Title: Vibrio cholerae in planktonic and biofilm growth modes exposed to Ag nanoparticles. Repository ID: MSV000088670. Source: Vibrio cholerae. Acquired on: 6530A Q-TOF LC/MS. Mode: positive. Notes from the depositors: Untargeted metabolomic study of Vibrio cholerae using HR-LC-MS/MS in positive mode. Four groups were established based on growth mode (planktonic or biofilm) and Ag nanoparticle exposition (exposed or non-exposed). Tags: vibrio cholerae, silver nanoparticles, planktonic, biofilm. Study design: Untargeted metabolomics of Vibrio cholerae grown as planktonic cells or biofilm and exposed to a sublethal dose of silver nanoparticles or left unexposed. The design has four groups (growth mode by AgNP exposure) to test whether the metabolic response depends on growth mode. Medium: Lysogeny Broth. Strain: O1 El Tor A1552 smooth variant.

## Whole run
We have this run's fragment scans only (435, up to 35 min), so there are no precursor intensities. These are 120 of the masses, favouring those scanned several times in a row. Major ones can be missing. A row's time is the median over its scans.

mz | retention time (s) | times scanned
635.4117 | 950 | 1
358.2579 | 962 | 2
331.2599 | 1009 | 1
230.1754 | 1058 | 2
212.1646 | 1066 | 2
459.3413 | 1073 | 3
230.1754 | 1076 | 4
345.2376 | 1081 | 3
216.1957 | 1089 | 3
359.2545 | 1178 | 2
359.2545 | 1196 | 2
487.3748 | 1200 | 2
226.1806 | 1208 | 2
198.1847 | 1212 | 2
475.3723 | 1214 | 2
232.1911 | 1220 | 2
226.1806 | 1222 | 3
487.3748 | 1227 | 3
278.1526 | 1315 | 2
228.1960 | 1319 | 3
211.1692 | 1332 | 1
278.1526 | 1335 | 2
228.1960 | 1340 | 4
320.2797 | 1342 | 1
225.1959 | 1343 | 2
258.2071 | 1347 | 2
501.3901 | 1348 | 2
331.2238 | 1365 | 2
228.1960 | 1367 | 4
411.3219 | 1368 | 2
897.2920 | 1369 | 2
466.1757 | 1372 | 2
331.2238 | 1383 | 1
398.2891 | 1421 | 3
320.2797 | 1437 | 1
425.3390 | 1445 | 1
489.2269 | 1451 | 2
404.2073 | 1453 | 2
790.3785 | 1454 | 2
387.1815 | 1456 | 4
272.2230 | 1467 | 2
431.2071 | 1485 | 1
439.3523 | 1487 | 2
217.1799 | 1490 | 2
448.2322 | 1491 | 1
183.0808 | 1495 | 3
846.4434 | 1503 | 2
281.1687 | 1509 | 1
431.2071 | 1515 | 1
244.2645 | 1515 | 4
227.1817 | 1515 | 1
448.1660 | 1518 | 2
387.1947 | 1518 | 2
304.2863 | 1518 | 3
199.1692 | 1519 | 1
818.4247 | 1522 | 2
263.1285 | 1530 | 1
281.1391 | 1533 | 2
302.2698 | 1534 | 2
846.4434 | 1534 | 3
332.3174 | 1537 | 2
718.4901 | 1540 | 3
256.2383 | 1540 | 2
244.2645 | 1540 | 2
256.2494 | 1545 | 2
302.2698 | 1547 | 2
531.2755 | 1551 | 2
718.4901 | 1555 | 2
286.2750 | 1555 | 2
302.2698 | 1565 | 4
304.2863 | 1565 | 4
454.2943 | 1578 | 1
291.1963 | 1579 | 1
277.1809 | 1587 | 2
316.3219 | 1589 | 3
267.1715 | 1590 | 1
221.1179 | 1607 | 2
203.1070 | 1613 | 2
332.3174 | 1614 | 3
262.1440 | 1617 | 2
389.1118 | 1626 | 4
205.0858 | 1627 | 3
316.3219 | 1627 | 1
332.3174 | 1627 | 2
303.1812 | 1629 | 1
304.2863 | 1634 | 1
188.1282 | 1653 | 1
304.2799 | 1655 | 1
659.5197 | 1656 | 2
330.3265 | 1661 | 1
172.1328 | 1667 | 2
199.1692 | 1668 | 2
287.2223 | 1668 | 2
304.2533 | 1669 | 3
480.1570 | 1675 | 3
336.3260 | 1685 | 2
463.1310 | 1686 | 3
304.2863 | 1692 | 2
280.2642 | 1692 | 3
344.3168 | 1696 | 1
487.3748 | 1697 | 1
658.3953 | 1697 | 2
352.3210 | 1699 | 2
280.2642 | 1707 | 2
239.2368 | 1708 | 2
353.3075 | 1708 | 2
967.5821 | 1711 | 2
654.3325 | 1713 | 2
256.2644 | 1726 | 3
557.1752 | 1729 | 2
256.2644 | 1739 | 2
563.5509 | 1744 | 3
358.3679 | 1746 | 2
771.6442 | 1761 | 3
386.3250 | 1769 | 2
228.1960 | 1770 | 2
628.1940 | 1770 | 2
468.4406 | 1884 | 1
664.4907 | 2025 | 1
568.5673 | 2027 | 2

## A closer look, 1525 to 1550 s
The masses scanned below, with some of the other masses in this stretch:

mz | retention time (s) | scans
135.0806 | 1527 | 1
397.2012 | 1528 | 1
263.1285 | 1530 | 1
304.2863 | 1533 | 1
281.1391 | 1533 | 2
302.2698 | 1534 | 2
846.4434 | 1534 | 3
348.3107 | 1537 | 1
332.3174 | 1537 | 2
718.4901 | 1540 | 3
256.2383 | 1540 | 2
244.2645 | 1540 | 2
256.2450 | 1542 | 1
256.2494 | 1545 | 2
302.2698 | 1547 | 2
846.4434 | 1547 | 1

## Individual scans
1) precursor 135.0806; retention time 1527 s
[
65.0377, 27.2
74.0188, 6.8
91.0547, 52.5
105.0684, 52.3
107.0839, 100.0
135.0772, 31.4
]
C9H11O+; most likely C9H10O as [M+H]+. No structure assigned. Confidence 0.96.
Annotated peaks: 65.0377 C5H5+ (C4H6O lost); 91.0547 C7H7+ (C2H4O lost); 105.0684 C8H9+ (CH2O lost); 107.0839 C8H11+ (CO lost)
Ranked candidates for C9H10O [M+H]+: 3,4-Dimethylbenzaldehyde, Cc1ccc(C=O)cc1C, p=10%; 2,4-Dimethylbenzaldehyde, Cc1ccc(C=O)c(C)c1, p=10%; not listed, p=80%

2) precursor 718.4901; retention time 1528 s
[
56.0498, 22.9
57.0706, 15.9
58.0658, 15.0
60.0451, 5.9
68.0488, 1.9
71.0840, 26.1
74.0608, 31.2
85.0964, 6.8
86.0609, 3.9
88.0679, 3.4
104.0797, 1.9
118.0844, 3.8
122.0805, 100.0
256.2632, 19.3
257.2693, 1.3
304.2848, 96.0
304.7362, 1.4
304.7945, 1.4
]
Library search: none. Candidate ion formulas, none certain: C41H68NO9+, score 0.25. By mass alone: 122.0805 C4H12NO3+, 74.0608 C3H8NO+, 71.0840 C5H11+, 60.0451 C2H6NO+, 58.0658 C3H8N+, 57.0706 C4H9+, 56.0498 C3H6N+.

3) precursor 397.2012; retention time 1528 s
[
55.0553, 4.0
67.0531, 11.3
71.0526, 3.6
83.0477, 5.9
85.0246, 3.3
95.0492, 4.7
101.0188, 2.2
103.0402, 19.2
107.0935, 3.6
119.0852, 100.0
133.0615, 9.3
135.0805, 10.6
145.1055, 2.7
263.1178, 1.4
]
Composition C24H29O5+; not identified further. Confidence 0.96.
Annotated peaks: 67.0531 C5H7+; 83.0477 C5H7O+; 95.0492 C6H7O+; 119.0852 C9H11+; 135.0805 C9H11O+
Ranked candidates for C24H30O6 [M+H-H2O]+: Dimethyldibenzylidene sorbitol, Cc1ccc(C2OC3COC(c4ccc(C)c(C)c4)OC3C(C(O)CO)O2)cc1C, p=21%; Cc1ccc(C)c(C2OC3COC(c4cc(C)ccc4C)OC3C(C(O)CO)O2)c1, p=7%; not listed, p=72%

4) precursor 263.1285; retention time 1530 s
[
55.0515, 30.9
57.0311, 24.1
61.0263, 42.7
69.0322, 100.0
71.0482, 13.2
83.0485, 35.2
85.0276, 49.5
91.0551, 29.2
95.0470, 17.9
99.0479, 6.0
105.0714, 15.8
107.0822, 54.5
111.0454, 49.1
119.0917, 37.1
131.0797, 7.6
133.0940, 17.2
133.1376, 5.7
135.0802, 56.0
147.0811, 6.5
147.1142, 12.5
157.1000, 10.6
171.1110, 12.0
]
Composition C15H19O4+; not identified further. A better scan would help confirm this.

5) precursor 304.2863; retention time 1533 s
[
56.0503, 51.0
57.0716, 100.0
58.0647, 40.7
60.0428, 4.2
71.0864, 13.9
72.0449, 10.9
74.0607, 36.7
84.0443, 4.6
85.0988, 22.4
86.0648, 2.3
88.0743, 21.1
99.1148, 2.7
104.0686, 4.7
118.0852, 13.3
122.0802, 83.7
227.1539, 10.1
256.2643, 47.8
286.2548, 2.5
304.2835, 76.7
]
C17H38NO3+; most likely C17H37NO3 as [M+H]+. No structure assigned. Confidence 0.82. Likely class: Organonitrogen compounds.
Annotated peaks: 56.0503 C3H6N+; 58.0647 C3H8N+; 71.0864 C5H11+; 72.0449 C3H6NO+; 74.0607 C3H8NO+; 84.0443 C4H6NO+; 88.0743 C4H10NO+; 118.0852 C5H12NO2+; 122.0802 C4H12NO3+; 256.2643 C16H34NO+ (CH4O2 lost); 304.2835 C17H38NO3+ (precursor)
Ranked candidates for C17H37NO3 [M+H]+: N,N-bis(2-hydroxyethyl)tridecan-1-amine oxide, CCCCCCCCCCCCC[N+]([O-])(CCO)CCO, p=49%; not listed, p=51%

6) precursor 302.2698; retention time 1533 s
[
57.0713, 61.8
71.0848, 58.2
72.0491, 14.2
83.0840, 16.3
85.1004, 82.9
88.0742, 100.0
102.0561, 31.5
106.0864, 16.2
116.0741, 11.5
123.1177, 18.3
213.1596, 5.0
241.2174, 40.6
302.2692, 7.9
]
C17H36NO3+; most likely C17H35NO3 as [M+H]+. No structure assigned. Confidence 0.93.
Annotated peaks: 71.0848 C5H11+; 83.0840 C6H11+; 85.1004 C6H13+; 88.0742 C4H10NO+; 106.0864 C4H12NO2+; 302.2692 C17H36NO3+ (precursor)

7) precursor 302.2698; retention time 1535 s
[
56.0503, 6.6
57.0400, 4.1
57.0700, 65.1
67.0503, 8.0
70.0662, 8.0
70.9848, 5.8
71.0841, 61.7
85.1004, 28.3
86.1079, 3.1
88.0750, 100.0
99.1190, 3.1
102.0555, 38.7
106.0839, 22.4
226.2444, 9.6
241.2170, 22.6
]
C17H36NO3+; most likely C17H35NO3 as [M+H]+. No structure assigned. Confidence 0.95.
Annotated peaks: 56.0503 C3H6N+; 57.0700 C4H9+; 71.0841 C5H11+; 85.1004 C6H13+; 88.0750 C4H10NO+; 102.0555 C4H8NO2+; 241.2170 C15H29O2+ (C2H7NO lost)

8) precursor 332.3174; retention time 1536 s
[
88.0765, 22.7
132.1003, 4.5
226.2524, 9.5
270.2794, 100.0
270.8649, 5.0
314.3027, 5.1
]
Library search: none. Candidate ion formulas, none certain: C19H42NO3+, score 0.79. Under C19H42NO3+: peaks explained: 314.3027 C19H40NO2+, 270.2794 C17H36NO+, 226.2524 C15H32N+, 132.1003 C6H14NO2+, 88.0765 C4H10NO+.

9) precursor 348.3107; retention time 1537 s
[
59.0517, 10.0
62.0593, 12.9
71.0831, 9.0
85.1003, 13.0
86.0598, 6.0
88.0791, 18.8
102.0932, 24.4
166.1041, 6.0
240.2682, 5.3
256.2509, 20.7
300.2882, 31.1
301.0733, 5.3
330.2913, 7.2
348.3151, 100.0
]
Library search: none. Formula: undetermined. By mass alone: 86.0598 C4H8NO+, 85.1003 C6H13+, 62.0593 C2H8NO+.

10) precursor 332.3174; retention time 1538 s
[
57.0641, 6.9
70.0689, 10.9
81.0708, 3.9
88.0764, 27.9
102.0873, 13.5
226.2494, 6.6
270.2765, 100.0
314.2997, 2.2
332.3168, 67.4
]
C19H42NO3+; most likely C19H41NO3 as [M+H]+. No structure assigned. Confidence 0.90. Likely class: Organonitrogen compounds.
Annotated peaks: 88.0764 C4H10NO+; 270.2765 C17H36NO+ (C2H6O2 lost); 332.3168 C19H42NO3+ (precursor)
Ranked candidates for C19H41NO3 [M+H]+: CCCCCCCCCCCCCN(CCO)CCOCCO (in silico), p=20%; not listed, p=80%

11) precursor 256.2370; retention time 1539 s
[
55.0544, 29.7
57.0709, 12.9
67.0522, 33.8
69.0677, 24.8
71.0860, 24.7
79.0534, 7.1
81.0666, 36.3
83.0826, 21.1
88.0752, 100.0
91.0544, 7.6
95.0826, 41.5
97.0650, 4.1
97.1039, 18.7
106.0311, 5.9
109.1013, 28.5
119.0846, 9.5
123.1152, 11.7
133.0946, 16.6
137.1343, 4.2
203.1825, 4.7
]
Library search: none. Formula: undetermined. By mass alone: 109.1013 C8H13+, 88.0752 C4H10NO+, 71.0860 C5H11+, 55.0544 C4H7+.

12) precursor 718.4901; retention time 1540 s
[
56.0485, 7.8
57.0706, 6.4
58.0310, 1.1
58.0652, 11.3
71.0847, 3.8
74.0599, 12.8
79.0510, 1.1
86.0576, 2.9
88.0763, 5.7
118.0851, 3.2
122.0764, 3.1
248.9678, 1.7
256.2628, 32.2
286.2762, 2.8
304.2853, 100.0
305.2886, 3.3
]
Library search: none. Formula: undetermined. By mass alone: 88.0763 C4H10NO+, 74.0599 C3H8NO+, 58.0652 C3H8N+, 57.0706 C4H9+, 56.0485 C3H6N+.

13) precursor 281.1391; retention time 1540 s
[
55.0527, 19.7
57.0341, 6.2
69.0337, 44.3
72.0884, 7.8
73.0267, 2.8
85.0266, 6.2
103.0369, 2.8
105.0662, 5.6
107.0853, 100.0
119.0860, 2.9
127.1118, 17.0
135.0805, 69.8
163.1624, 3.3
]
Composition C15H21O5+; not identified further. Confidence 1.00.
Annotated peaks: 55.0527 C4H7+; 57.0341 C3H5O+; 69.0337 C4H5O+; 107.0853 C8H11+; 127.1118 C8H15O+; 135.0805 C9H11O+
Ranked candidates for C15H22O6 [M+H-H2O]+: Cc1ccc(C2OC(CO)C(O)C(C(O)CO)O2)cc1C, p=27%; Cc1ccc(C2OCC(O)C(C(O)C(O)CO)O2)cc1C, p=9%; Cc1ccc(C2OCC(O)C(C(O)C(O)CO)O2)c(C)c1, p=7%; not listed, p=57%

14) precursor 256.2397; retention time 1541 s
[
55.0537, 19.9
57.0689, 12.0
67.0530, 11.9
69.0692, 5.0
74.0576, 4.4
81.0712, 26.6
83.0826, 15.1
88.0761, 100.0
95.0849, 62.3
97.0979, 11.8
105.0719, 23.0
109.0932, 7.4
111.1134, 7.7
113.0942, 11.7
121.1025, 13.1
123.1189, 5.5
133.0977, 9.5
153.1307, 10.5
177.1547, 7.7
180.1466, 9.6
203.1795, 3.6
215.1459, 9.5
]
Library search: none. Formula: undetermined. By mass alone: 95.0849 C7H11+, 88.0761 C4H10NO+, 69.0692 C5H9+, 55.0537 C4H7+.

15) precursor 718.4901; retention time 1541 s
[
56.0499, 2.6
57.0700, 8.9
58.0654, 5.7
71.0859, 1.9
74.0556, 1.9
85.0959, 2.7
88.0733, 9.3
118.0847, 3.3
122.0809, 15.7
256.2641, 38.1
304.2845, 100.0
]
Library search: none. Candidate ion formulas, none certain: C41H68NO9+, score 0.45. By mass alone: 122.0809 C4H12NO3+, 58.0654 C3H8N+, 57.0700 C4H9+.

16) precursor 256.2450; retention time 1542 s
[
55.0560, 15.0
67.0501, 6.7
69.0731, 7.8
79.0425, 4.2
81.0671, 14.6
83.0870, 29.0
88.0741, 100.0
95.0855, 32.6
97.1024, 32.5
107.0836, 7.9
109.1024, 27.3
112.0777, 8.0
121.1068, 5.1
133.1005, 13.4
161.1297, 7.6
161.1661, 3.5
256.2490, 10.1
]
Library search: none. Formula: undetermined.

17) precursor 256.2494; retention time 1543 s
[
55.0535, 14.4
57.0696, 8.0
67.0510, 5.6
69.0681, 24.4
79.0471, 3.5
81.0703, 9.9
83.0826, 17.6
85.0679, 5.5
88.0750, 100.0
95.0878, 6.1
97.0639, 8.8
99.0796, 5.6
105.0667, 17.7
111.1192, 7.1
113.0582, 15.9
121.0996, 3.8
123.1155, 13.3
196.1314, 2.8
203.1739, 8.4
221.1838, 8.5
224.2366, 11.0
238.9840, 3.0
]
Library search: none. Formula: undetermined. By mass alone: 55.0535 C4H7+.

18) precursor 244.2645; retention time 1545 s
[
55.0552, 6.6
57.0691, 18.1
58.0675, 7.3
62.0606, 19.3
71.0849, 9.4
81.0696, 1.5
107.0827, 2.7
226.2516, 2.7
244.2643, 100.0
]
C15H34NO+; most likely C15H33NO as [M+H]+. No structure assigned. Confidence 0.94.
Annotated peaks: 55.0552 C4H7+; 57.0691 C4H9+; 62.0606 C2H8NO+; 71.0849 C5H11+; 81.0696 C6H9+; 226.2516 C15H32N+ (H2O lost); 244.2643 C15H34NO+ (precursor)
Ranked candidates for C15H33NO [M+H]+: 2-(tridecan-2-ylamino)ethanol, CCCCCCCCCCCC(C)NCCO, p=15%; not listed, p=85%

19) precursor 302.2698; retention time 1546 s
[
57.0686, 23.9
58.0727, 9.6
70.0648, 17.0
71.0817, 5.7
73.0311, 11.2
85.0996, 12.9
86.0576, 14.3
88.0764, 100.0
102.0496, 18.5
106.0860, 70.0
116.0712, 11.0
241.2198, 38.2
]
C17H36NO3+; most likely C17H35NO3 as [M+H]+. No structure assigned. Confidence 0.95. Likely class: Fatty Acyls.
Annotated peaks: 57.0686 C4H9+; 70.0648 C4H8N+; 85.0996 C6H13+; 88.0764 C4H10NO+; 106.0860 C4H12NO2+; 116.0712 C5H10NO2+
Ranked candidates for C17H35NO3 [M+H]+: N,N-bis(2-hydroxyethyl)tridecanamide, CCCCCCCCCCCCC(=O)N(CCO)CCO, p=16%; not listed, p=84%

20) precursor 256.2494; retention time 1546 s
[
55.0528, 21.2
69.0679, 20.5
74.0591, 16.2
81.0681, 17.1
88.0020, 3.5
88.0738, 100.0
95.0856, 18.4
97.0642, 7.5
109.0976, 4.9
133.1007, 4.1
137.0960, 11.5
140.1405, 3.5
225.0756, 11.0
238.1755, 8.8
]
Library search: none. Formula: undetermined. By mass alone: 55.0528 C4H7+.

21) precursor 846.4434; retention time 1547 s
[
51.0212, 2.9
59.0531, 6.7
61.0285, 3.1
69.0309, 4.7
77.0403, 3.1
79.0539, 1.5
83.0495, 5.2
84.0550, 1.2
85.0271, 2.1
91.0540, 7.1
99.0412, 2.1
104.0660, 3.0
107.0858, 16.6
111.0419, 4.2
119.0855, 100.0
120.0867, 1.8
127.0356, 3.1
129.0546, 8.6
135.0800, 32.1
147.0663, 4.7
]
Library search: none. Formula: undetermined. By mass alone: 119.0855 C9H11+, 107.0858 C8H11+, 91.0540 C7H7+.

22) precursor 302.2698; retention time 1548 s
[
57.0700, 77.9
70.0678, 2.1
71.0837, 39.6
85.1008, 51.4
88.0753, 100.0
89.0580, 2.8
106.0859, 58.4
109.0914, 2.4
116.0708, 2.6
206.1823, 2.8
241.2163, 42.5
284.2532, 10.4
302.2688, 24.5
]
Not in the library, but it fragments like Lauryl diethanolamide (CCCCCCCCCCCC(=O)N(CCO)CCO) offset by +14.0157 = +CH2. Likely C17H35NO3, observed as [M+H]+. The scaffold is a hypothesis.
Annotated peaks: 57.0700 C4H9+; 85.1008 C6H13+; 88.0753 C4H10NO+; 106.0859 C4H12NO2+; 241.2163 C15H29O2+ (C2H7NO lost); 302.2688 C17H36NO3+ (precursor)

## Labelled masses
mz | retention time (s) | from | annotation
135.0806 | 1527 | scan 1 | probably C9H10O [M+H]+
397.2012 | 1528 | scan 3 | C24H29O5+
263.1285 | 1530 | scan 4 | probably C15H19O4+
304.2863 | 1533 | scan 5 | probably C17H37NO3 [M+H]+
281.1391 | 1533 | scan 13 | C15H21O5+
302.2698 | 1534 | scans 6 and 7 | probably C17H35NO3 [M+H]+
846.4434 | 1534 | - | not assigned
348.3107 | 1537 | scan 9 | not assigned
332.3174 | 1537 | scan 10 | probably C19H41NO3 [M+H]+
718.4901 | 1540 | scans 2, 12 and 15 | not assigned
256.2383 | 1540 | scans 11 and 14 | not assigned
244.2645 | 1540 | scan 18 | probably C15H33NO [M+H]+
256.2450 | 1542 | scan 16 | not assigned
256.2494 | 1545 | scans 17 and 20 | not assigned
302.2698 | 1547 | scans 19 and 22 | probably C17H35NO3 [M+H]+
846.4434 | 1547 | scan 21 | not assigned